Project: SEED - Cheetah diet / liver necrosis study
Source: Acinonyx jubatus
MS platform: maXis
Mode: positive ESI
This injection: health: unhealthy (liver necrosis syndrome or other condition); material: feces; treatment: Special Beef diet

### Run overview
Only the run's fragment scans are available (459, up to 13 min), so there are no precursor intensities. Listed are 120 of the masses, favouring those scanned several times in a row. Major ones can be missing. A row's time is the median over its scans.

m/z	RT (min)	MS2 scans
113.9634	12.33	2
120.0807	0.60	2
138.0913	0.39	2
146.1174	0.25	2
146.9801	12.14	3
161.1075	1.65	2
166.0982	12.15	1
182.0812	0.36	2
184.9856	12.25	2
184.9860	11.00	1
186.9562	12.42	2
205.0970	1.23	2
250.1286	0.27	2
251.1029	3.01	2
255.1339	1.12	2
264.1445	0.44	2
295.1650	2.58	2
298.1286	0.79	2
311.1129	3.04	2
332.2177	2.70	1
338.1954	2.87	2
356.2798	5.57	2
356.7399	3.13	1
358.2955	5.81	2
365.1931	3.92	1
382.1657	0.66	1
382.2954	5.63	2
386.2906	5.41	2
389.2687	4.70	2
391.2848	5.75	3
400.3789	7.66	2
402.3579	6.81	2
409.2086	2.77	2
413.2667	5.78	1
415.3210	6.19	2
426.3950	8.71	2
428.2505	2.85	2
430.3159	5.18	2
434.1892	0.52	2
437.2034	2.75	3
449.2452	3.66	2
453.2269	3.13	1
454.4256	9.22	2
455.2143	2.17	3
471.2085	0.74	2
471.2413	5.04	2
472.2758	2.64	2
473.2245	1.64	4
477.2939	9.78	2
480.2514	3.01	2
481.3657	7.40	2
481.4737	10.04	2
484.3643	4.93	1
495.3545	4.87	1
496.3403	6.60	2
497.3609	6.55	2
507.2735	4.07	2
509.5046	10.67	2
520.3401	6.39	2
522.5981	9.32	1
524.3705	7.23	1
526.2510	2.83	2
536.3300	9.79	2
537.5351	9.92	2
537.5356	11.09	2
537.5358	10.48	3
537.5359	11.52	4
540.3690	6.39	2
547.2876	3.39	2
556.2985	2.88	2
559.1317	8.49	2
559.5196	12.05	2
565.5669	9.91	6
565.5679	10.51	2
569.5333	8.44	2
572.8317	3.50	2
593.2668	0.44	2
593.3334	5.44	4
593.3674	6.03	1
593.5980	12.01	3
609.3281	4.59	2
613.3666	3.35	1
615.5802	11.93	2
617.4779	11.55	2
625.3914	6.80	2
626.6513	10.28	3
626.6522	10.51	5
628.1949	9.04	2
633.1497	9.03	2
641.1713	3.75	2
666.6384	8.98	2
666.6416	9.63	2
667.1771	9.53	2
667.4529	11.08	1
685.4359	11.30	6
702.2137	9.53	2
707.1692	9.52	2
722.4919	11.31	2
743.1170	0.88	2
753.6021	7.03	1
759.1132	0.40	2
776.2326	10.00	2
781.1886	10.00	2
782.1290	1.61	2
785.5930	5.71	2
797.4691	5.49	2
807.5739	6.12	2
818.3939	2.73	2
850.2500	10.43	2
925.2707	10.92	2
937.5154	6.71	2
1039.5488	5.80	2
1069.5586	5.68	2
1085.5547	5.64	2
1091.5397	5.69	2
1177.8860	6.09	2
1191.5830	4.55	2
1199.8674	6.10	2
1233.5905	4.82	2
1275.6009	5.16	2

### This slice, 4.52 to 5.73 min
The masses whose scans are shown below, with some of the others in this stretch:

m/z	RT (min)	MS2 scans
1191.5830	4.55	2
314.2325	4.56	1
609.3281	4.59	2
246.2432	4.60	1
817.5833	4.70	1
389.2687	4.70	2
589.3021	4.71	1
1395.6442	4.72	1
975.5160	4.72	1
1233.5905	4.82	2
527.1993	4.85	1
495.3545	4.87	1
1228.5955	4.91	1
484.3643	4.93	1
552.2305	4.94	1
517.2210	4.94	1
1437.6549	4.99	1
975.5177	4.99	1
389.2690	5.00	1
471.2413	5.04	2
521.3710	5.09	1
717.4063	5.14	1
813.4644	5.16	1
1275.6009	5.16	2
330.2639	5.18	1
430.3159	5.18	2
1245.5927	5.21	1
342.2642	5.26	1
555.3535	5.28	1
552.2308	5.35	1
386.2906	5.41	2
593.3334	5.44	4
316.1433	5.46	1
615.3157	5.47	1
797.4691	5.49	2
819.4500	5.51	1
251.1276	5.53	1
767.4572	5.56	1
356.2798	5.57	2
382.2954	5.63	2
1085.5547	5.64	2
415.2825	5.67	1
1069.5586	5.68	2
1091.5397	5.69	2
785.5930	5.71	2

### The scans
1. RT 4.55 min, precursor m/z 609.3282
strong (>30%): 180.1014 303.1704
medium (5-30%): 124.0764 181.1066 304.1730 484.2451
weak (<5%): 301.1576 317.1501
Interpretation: Likely formula C33H44N4O7 ([M+H]+, ion C33H45N4O7+). Class: Tetrapyrroles and derivatives.
Assigned peaks:
- 124.0764 C7H10NO+
- 180.1014 C10H14NO2+
- 301.1576 C22H21O+
- 303.1704 C17H23N2O3+
- 317.1501 C17H21N2O4+
- 484.2451 C26H34N3O6+

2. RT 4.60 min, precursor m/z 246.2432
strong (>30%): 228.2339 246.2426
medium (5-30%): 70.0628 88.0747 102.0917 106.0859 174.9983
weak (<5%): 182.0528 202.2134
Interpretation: Ion formula C14H32NO2+; adduct and structure open. A better scan would help confirm this.

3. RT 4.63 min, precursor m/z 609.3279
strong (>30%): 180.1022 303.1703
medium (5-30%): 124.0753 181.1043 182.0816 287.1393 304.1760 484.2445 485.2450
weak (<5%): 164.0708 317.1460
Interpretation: Likely formula C33H44N4O7 ([M+H]+, ion C33H45N4O7+). Class: Tetrapyrroles and derivatives.
Assigned peaks:
- 124.0753 C7H10NO+
- 164.0708 C9H10NO2+
- 180.1022 C10H14NO2+
- 182.0816 C9H12NO3+
- 287.1393 C16H19N2O3+
- 303.1703 C17H23N2O3+
- 317.1460 C12H21N4O6+
- 484.2445 C26H34N3O6+

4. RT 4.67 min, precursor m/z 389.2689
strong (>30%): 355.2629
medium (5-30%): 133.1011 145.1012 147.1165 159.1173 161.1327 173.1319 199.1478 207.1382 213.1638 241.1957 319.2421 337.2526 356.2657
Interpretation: Ion formula C24H37O4+; adduct and structure open.

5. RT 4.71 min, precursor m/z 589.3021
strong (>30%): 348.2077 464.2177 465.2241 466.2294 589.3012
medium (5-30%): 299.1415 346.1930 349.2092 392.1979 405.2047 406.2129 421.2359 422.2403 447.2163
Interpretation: Likely formula C33H40N4O6 ([M+H]+, ion C33H41N4O6+). Class: Tetrapyrroles and derivatives.
Assigned peaks:
- 346.1930 C24H26O2+•
- 348.2077 C22H26N3O+
- 406.2129 C24H28N3O3+
- 447.2163 C28H31O5+
- 464.2177 C26H30N3O5+
- 465.2241 C26H31N3O5+•
- 589.3012 precursor
Chance of each structure for C33H40N4O6 [M+H]+:
- 13% CC=C1C(=CC2=NC(=Cc3[nH]c(CC4NC(=O)C(CC)=C4C)c(C)c3CCC(=O)O)C(CCC(=O)O)=C2C)NC(=O)C1C (in silico)
- 87% something else

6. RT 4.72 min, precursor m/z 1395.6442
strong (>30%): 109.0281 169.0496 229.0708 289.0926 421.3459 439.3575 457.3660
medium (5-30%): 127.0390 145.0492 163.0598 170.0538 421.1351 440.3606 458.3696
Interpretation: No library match. No formula scored well. By mass alone: 169.0496 C8H9O4+, 127.0390 C6H7O3+, 109.0281 C6H5O2+.

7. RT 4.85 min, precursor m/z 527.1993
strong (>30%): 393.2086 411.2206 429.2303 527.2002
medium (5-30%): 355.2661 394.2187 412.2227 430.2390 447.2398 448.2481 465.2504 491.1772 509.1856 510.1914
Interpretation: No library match. No formula scored well. Precursor loses 2 H2O to 491.1772.

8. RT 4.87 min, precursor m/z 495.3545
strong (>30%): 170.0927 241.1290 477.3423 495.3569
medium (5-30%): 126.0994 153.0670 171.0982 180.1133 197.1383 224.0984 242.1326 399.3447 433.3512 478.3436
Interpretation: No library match. Ranked ion formulas (unconfirmed): C26H47N4O5+, score 0.33. Precursor loses H2O to 477.3423.

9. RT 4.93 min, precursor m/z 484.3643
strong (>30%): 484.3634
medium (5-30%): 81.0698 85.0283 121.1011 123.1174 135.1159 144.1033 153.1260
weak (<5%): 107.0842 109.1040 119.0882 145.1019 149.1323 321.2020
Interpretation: Ion formula probably C27H50NO6+. A better scan would help confirm this.

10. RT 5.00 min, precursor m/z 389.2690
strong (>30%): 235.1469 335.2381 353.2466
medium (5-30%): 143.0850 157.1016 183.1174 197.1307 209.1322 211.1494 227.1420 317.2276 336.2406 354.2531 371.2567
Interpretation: Likely 7-Ketodeoxycholic acid, CC(CCC(=O)O)C1CCC2C3C(=O)CC4CC(O)CCC4(C)C3CC(O)C12C (C24H38O5, [M+H-H2O]+).
Assigned peaks:
- 143.0850 C11H11+
- 157.1016 C12H13+
- 183.1174 C14H15+
- 209.1322 C16H17+
- 227.1420 C16H19O+
- 335.2381 C24H31O+ (loss of 3 H2O)
- 353.2466 C24H33O2+ (loss of 2 H2O)
- 371.2567 C24H35O3+ (loss of H2O)
Chance of each structure:
- 72% 7-Ketodeoxycholic acid, CC(CCC(=O)O)C1CCC2C3C(=O)CC4CC(O)CCC4(C)C3CC(O)C12C as [M+H-H2O]+
- 4% 9(11),(5beta)-Cholenic acid-3alpha-ol-12-one, CC(CCC(=O)O)C1CCC2C3CCC4CC(O)CCC4(C)C3=CC(=O)C12C as [M+H]+
- 24% something else

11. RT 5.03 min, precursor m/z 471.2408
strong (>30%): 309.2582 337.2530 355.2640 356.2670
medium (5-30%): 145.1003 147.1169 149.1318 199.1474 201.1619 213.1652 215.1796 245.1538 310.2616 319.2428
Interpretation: Likely formula C24H38O7S ([M+H]+, ion C24H39O7S+).

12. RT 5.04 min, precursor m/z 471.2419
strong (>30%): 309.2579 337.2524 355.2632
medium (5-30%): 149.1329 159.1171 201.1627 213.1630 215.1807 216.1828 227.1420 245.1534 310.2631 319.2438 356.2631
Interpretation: Likely formula C24H38O7S ([M+H]+, ion C24H39O7S+).

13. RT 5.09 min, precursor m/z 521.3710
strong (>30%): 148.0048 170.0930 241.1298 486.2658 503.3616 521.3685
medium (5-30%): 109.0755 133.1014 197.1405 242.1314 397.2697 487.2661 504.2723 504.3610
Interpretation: Likely formula C28H48N4O5 ([M+H]+, ion C28H49N4O5+).

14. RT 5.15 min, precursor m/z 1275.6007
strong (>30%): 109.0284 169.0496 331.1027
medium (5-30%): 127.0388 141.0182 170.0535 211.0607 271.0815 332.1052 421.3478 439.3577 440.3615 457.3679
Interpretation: [M+H]+ of C61H94O28; probably Soyasaponin Af, CC(=O)OCC1OC(OC2C(O)COC(OC3C(O)C(C)(C)CC4C5=CCC6C7(C)CCC(OC8OC(C(=O)O)C(O)C(O)C8OC8OC(CO)C(O)C(O)C8O)C(C)(CO)C7CCC6(C)C5(C)CCC43C)C2O)C(OC(C)=O)C(OC(C)=O)C1OC(C)=O or a near isomer. Class: Organooxygen compounds.
Assigned peaks:
- 109.0284 C6H5O2+
- 127.0388 C6H7O3+
- 141.0182 C6H5O4+
- 169.0496 C8H9O4+
- 211.0607 C10H11O5+
- 271.0815 C12H15O7+
- 331.1027 C14H19O9+
- 421.3478 C30H45O+
- 439.3577 C30H47O2+
- 457.3679 C30H49O3+

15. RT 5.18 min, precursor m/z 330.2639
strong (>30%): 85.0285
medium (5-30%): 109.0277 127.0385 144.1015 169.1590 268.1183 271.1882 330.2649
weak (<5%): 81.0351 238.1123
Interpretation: Likely the lipid CAR 11:0 (C18H35NO4, [M+H]+).
Assigned peaks:
- 85.0285 C4H5O2+
- 109.0277 C6H5O2+
- 127.0385 C6H7O3+
- 144.1015 C7H14NO2+
- 169.1590 C11H21O+
- 330.2649 precursor

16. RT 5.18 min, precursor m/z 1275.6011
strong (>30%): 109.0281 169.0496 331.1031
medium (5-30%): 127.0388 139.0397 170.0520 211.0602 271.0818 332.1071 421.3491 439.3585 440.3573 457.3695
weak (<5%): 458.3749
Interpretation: [M+H]+ of C61H94O28; probably Soyasaponin Af, CC(=O)OCC1OC(OC2C(O)COC(OC3C(O)C(C)(C)CC4C5=CCC6C7(C)CCC(OC8OC(C(=O)O)C(O)C(O)C8OC8OC(CO)C(O)C(O)C8O)C(C)(CO)C7CCC6(C)C5(C)CCC43C)C2O)C(OC(C)=O)C(OC(C)=O)C1OC(C)=O or a near isomer. Class: Organooxygen compounds.
Assigned peaks:
- 109.0281 C6H5O2+
- 127.0388 C6H7O3+
- 139.0397 C7H7O3+
- 169.0496 C8H9O4+
- 211.0602 C10H11O5+
- 271.0818 C12H15O7+
- 331.1031 C14H19O9+
- 439.3585 C30H47O2+

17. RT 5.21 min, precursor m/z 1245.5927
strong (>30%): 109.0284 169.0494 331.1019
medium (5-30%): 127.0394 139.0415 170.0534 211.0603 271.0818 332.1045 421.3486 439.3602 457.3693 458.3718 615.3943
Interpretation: Tentatively Soyasaponin Ah, CC(=O)OCC1OC(OC2C(O)COC(OC3C(O)C(C)(C)CC4C5=CCC6C7(C)CCC(OC8OC(C(=O)O)C(O)C(O)C8OC8OCC(O)C(O)C8O)C(C)(CO)C7CCC6(C)C5(C)CCC43C)C2O)C(OC(C)=O)C(OC(C)=O)C1OC(C)=O or a related isomer (C60H92O27, [M+H]+).
Assigned peaks:
- 109.0284 C6H5O2+
- 127.0394 C6H7O3+
- 169.0494 C8H9O4+
- 211.0603 C10H11O5+
- 271.0818 C12H15O7+
- 331.1019 C14H19O9+

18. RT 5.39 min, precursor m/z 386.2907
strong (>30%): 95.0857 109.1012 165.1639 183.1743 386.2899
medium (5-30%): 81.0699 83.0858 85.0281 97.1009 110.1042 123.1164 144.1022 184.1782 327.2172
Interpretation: Likely formula C21H39NO5 ([M+H]+, ion C21H40NO5+).
Assigned peaks:
- 81.0699 C6H9+
- 83.0858 C6H11+
- 85.0281 C4H5O2+
- 95.0857 C7H11+
- 97.1009 C7H13+
- 109.1012 C8H13+
- 123.1164 C9H15+
- 144.1022 C7H14NO2+
- 165.1639 C12H21+
- 183.1743 C12H23O+
- 327.2172 C18H31O5+ (loss of C3H9N)
- 386.2899 precursor

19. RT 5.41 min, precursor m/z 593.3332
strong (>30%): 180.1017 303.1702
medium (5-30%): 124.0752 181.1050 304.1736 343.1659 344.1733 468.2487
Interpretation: [M+H]+ of C33H44N4O6; best candidate, uncertain: Urobilinogen, CCC1=C(C)C(Cc2[nH]c(Cc3[nH]c(CC4NC(=O)C(C)=C4CC)c(C)c3CCC(=O)O)c(CCC(=O)O)c2C)NC1=O. Class: Tetrapyrroles and derivatives.
Assigned peaks:
- 124.0752 C7H10NO+
- 180.1017 C10H14NO2+
- 303.1702 C17H23N2O3+
- 343.1659 C19H23N2O4+
- 344.1733 C19H24N2O4+•
- 468.2487 C26H34N3O5+
Chance of each structure for C33H44N4O6 [M+H]+:
- 65% Urobilinogen, CCC1=C(C)C(Cc2[nH]c(Cc3[nH]c(CC4NC(=O)C(C)=C4CC)c(C)c3CCC(=O)O)c(CCC(=O)O)c2C)NC1=O
- 6% CCC1=C(C)C(Cc2[nH]c(Cc3[nH]c(CC4NC(=O)C(CC)=C4C)c(C)c3CCC(=O)O)c(CCC(=O)O)c2C)NC1=O
- 29% something else

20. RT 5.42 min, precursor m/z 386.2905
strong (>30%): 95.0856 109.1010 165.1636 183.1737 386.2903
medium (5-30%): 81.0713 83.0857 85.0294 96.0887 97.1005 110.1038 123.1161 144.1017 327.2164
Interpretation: Likely formula C21H39NO5 ([M+H]+, ion C21H40NO5+).
Assigned peaks:
- 83.0857 C6H11+
- 95.0856 C7H11+
- 97.1005 C7H13+
- 109.1010 C8H13+
- 123.1161 C9H15+
- 144.1017 C7H14NO2+
- 165.1636 C12H21+
- 183.1737 C12H23O+
- 327.2164 C18H31O5+ (loss of C3H9N)
- 386.2903 precursor

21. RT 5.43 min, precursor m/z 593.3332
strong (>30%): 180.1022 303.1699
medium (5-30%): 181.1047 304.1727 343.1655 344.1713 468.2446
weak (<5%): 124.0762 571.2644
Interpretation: [M+H]+ of C33H44N4O6; best candidate, uncertain: Urobilinogen, CCC1=C(C)C(Cc2[nH]c(Cc3[nH]c(CC4NC(=O)C(C)=C4CC)c(C)c3CCC(=O)O)c(CCC(=O)O)c2C)NC1=O. Class: Tetrapyrroles and derivatives.
Assigned peaks:
- 124.0762 C7H10NO+
- 180.1022 C10H14NO2+
- 303.1699 C17H23N2O3+
- 343.1655 C19H23N2O4+
Chance of each structure for C33H44N4O6 [M+H]+:
- 65% Urobilinogen, CCC1=C(C)C(Cc2[nH]c(Cc3[nH]c(CC4NC(=O)C(C)=C4CC)c(C)c3CCC(=O)O)c(CCC(=O)O)c2C)NC1=O
- 6% CCC1=C(C)C(Cc2[nH]c(Cc3[nH]c(CC4NC(=O)C(CC)=C4C)c(C)c3CCC(=O)O)c(CCC(=O)O)c2C)NC1=O
- 29% something else

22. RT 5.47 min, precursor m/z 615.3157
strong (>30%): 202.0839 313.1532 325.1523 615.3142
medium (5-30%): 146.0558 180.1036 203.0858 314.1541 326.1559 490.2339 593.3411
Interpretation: Elutes with scan 19, and the two masses fit one molecule, C33H44N4O6, as [M+H]+ there and [M+Na]+ here. Likely Urobilinogen, CCC1=C(C)C(Cc2[nH]c(Cc3[nH]c(CC4NC(=O)C(C)=C4CC)c(C)c3CCC(=O)O)c(CCC(=O)O)c2C)NC1=O (C33H44N4O6, [M+Na]+). Class: Tetrapyrroles and derivatives.
Assigned peaks:
- 146.0558 C4H8N3O3+
- 202.0839 C10H13NNaO2+
- 313.1532 C16H22N2NaO3+
- 325.1523 C17H22N2NaO3+
- 615.3142 precursor
Chance of each structure for C33H44N4O6 [M+Na]+:
- 71% Urobilinogen, CCC1=C(C)C(Cc2[nH]c(Cc3[nH]c(CC4NC(=O)C(C)=C4CC)c(C)c3CCC(=O)O)c(CCC(=O)O)c2C)NC1=O
- 8% CCC1=C(C)C(Cc2[nH]c(Cc3[nH]c(CC4NC(=O)C(CC)=C4C)c(C)c3CCC(=O)O)c(CCC(=O)O)c2C)NC1=O
- 21% something else

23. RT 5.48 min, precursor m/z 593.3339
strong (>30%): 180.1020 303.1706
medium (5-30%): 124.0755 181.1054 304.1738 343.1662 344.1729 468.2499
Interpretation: Elutes with scan 22, and the two masses fit one molecule, C33H44N4O6, as [M+Na]+ there and [M+H]+ here. [M+H]+ of C33H44N4O6; best candidate, uncertain: Urobilinogen, CCC1=C(C)C(Cc2[nH]c(Cc3[nH]c(CC4NC(=O)C(C)=C4CC)c(C)c3CCC(=O)O)c(CCC(=O)O)c2C)NC1=O.
Assigned peaks:
- 124.0755 C7H10NO+
- 180.1020 C10H14NO2+
- 303.1706 C17H23N2O3+
- 343.1662 C19H23N2O4+
- 468.2499 C26H34N3O5+
Chance of each structure for C33H44N4O6 [M+H]+:
- 65% Urobilinogen, CCC1=C(C)C(Cc2[nH]c(Cc3[nH]c(CC4NC(=O)C(C)=C4CC)c(C)c3CCC(=O)O)c(CCC(=O)O)c2C)NC1=O
- 6% CCC1=C(C)C(Cc2[nH]c(Cc3[nH]c(CC4NC(=O)C(CC)=C4C)c(C)c3CCC(=O)O)c(CCC(=O)O)c2C)NC1=O
- 29% something else

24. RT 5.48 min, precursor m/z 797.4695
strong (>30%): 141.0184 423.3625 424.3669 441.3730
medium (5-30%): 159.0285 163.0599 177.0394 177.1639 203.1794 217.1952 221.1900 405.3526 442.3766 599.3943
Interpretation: Tentatively Soyasaponin III, CC1(C)CC(O)C2(C)CCC3(C)C(=CCC4C5(C)CCC(OC6OC(C(=O)O)C(O)C(O)C6OC6OC(CO)C(O)C(O)C6O)C(C)(CO)C5CCC43C)C2C1 or a related isomer (C42H68O14, [M+H]+). Class: Prenol lipids.
Assigned peaks:
- 141.0184 C6H5O4+
- 159.0285 C6H7O5+
- 163.0599 C6H11O5+
- 177.0394 C6H9O6+
- 177.1639 C13H21+
- 203.1794 C15H23+
- 217.1952 C16H25+
- 221.1900 C15H25O+
- 405.3526 C30H45+
- 423.3625 C30H47O+
- 441.3730 C30H49O2+
- 599.3943 C36H55O7+

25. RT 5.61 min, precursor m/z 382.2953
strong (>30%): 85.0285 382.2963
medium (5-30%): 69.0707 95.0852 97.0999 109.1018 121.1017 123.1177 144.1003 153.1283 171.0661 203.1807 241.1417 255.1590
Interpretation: Ion formula probably C22H40NO4+. A better scan would help confirm this.
Assigned peaks:
- 69.0707 C5H9+
- 85.0285 C4H5O2+
- 95.0852 C7H11+
- 109.1018 C8H13+
- 121.1017 C9H13+
- 123.1177 C9H15+
- 153.1283 C10H17O+
- 171.0661 C8H11O4+
- 255.1590 C14H23O4+
- 382.2963 precursor

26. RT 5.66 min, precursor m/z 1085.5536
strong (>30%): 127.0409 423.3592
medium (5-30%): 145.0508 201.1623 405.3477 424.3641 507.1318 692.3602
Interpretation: Ion formula C54H85O22+; adduct and structure open. A better scan would help confirm this.

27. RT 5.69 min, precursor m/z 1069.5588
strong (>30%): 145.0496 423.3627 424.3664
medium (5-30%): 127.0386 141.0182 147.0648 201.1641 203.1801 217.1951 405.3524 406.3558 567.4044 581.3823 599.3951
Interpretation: [M+H]+ of C54H84O21; probably Soyasaponin bg, CC1=C(O)C(=O)CC(OC2CC(C)(C)CC3C4=CCC5C6(C)CCC(OC7OC(C(=O)O)C(O)C(O)C7OC7OC(CO)C(O)C(O)C7OC7OC(C)C(O)C(O)C7O)C(C)(CO)C6CCC5(C)C4(C)CCC23C)O1 or a near isomer.
Assigned peaks:
- 127.0386 C6H7O3+
- 141.0182 C6H5O4+
- 145.0496 C6H9O4+
- 147.0648 C6H11O4+
- 201.1641 C15H21+
- 203.1801 C15H23+
- 217.1951 C16H25+
- 405.3524 C30H45+
- 423.3627 C30H47O+
- 599.3951 C36H55O7+

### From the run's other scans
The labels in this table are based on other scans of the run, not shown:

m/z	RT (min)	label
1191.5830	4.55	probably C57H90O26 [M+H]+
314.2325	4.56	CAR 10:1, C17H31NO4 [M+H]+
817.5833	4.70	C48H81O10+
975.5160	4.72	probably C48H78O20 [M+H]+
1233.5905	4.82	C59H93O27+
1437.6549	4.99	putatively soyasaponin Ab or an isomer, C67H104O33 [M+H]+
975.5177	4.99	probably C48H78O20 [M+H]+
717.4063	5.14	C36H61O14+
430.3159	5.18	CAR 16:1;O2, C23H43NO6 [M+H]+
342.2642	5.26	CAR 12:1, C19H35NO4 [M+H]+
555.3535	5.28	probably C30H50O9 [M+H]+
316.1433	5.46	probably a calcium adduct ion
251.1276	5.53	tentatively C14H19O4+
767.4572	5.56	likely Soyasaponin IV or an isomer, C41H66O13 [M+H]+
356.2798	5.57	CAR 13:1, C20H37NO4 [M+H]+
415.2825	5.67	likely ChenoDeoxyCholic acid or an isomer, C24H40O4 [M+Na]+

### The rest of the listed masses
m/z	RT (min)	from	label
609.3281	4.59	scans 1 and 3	probably C33H44N4O7 [M+H]+
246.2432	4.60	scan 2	probably C14H32NO2+
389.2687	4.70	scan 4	probably C24H37O4+
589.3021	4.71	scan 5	probably C33H40N4O6 [M+H]+
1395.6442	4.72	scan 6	unassigned
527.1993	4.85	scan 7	unassigned
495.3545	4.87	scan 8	unassigned
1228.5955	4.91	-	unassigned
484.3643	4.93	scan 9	tentatively C27H50NO6+
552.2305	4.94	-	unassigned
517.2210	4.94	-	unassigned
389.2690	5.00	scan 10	likely 7-Ketodeoxycholic acid, C24H38O5 [M+H-H2O]+
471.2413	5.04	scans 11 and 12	probably C24H38O7S [M+H]+
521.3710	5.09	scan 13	probably C28H48N4O5 [M+H]+
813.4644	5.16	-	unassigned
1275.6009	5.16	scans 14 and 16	likely Soyasaponin Af or an isomer, C61H94O28 [M+H]+
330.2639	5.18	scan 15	likely CAR 11:0, C18H35NO4 [M+H]+
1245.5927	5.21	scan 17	tentatively Soyasaponin Ah or an isomer, C60H92O27 [M+H]+
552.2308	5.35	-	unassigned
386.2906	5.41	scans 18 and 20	probably C21H39NO5 [M+H]+
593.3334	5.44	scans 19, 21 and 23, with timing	probably [M+H]+ of the molecule that gives 615.3157 (likely Urobilinogen)
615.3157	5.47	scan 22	likely Urobilinogen, C33H44N4O6 [M+Na]+
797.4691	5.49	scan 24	tentatively Soyasaponin III or an isomer, C42H68O14 [M+H]+
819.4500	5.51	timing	probably [M+Na]+ of the molecule that gives 797.4691 (tentatively Soyasaponin III or an isomer)
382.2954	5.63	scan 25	tentatively C22H40NO4+
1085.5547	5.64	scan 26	probably C54H85O22+
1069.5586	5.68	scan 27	likely Soyasaponin bg or an isomer, C54H84O21 [M+H]+
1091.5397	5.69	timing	probably [M+Na]+ of the molecule that gives 1069.5586 (likely Soyasaponin bg or an isomer)
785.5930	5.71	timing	probably [2M+H]+ of the molecule that gives 415.2825 (likely ChenoDeoxyCholic acid or an isomer)

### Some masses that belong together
- At 5.47 min, 2 masses probably come from one molecule, likely Urobilinogen (C33H44N4O6): 615.3157 [M+Na]+ and 593.3334 [M+H]+.
- At 5.49 min, 2 masses probably come from one molecule, tentatively Soyasaponin III or an isomer (C42H68O14): 797.4691 [M+H]+ and 819.4500 [M+Na]+.
- At 5.67 min, 2 masses probably come from one molecule, likely ChenoDeoxyCholic acid or an isomer (C24H40O4): 415.2825 [M+Na]+ and 785.5930 [2M+H]+.
- At 5.68 min, 2 masses probably come from one molecule, likely Soyasaponin bg or an isomer (C54H84O21): 1069.5586 [M+H]+ and 1091.5397 [M+Na]+.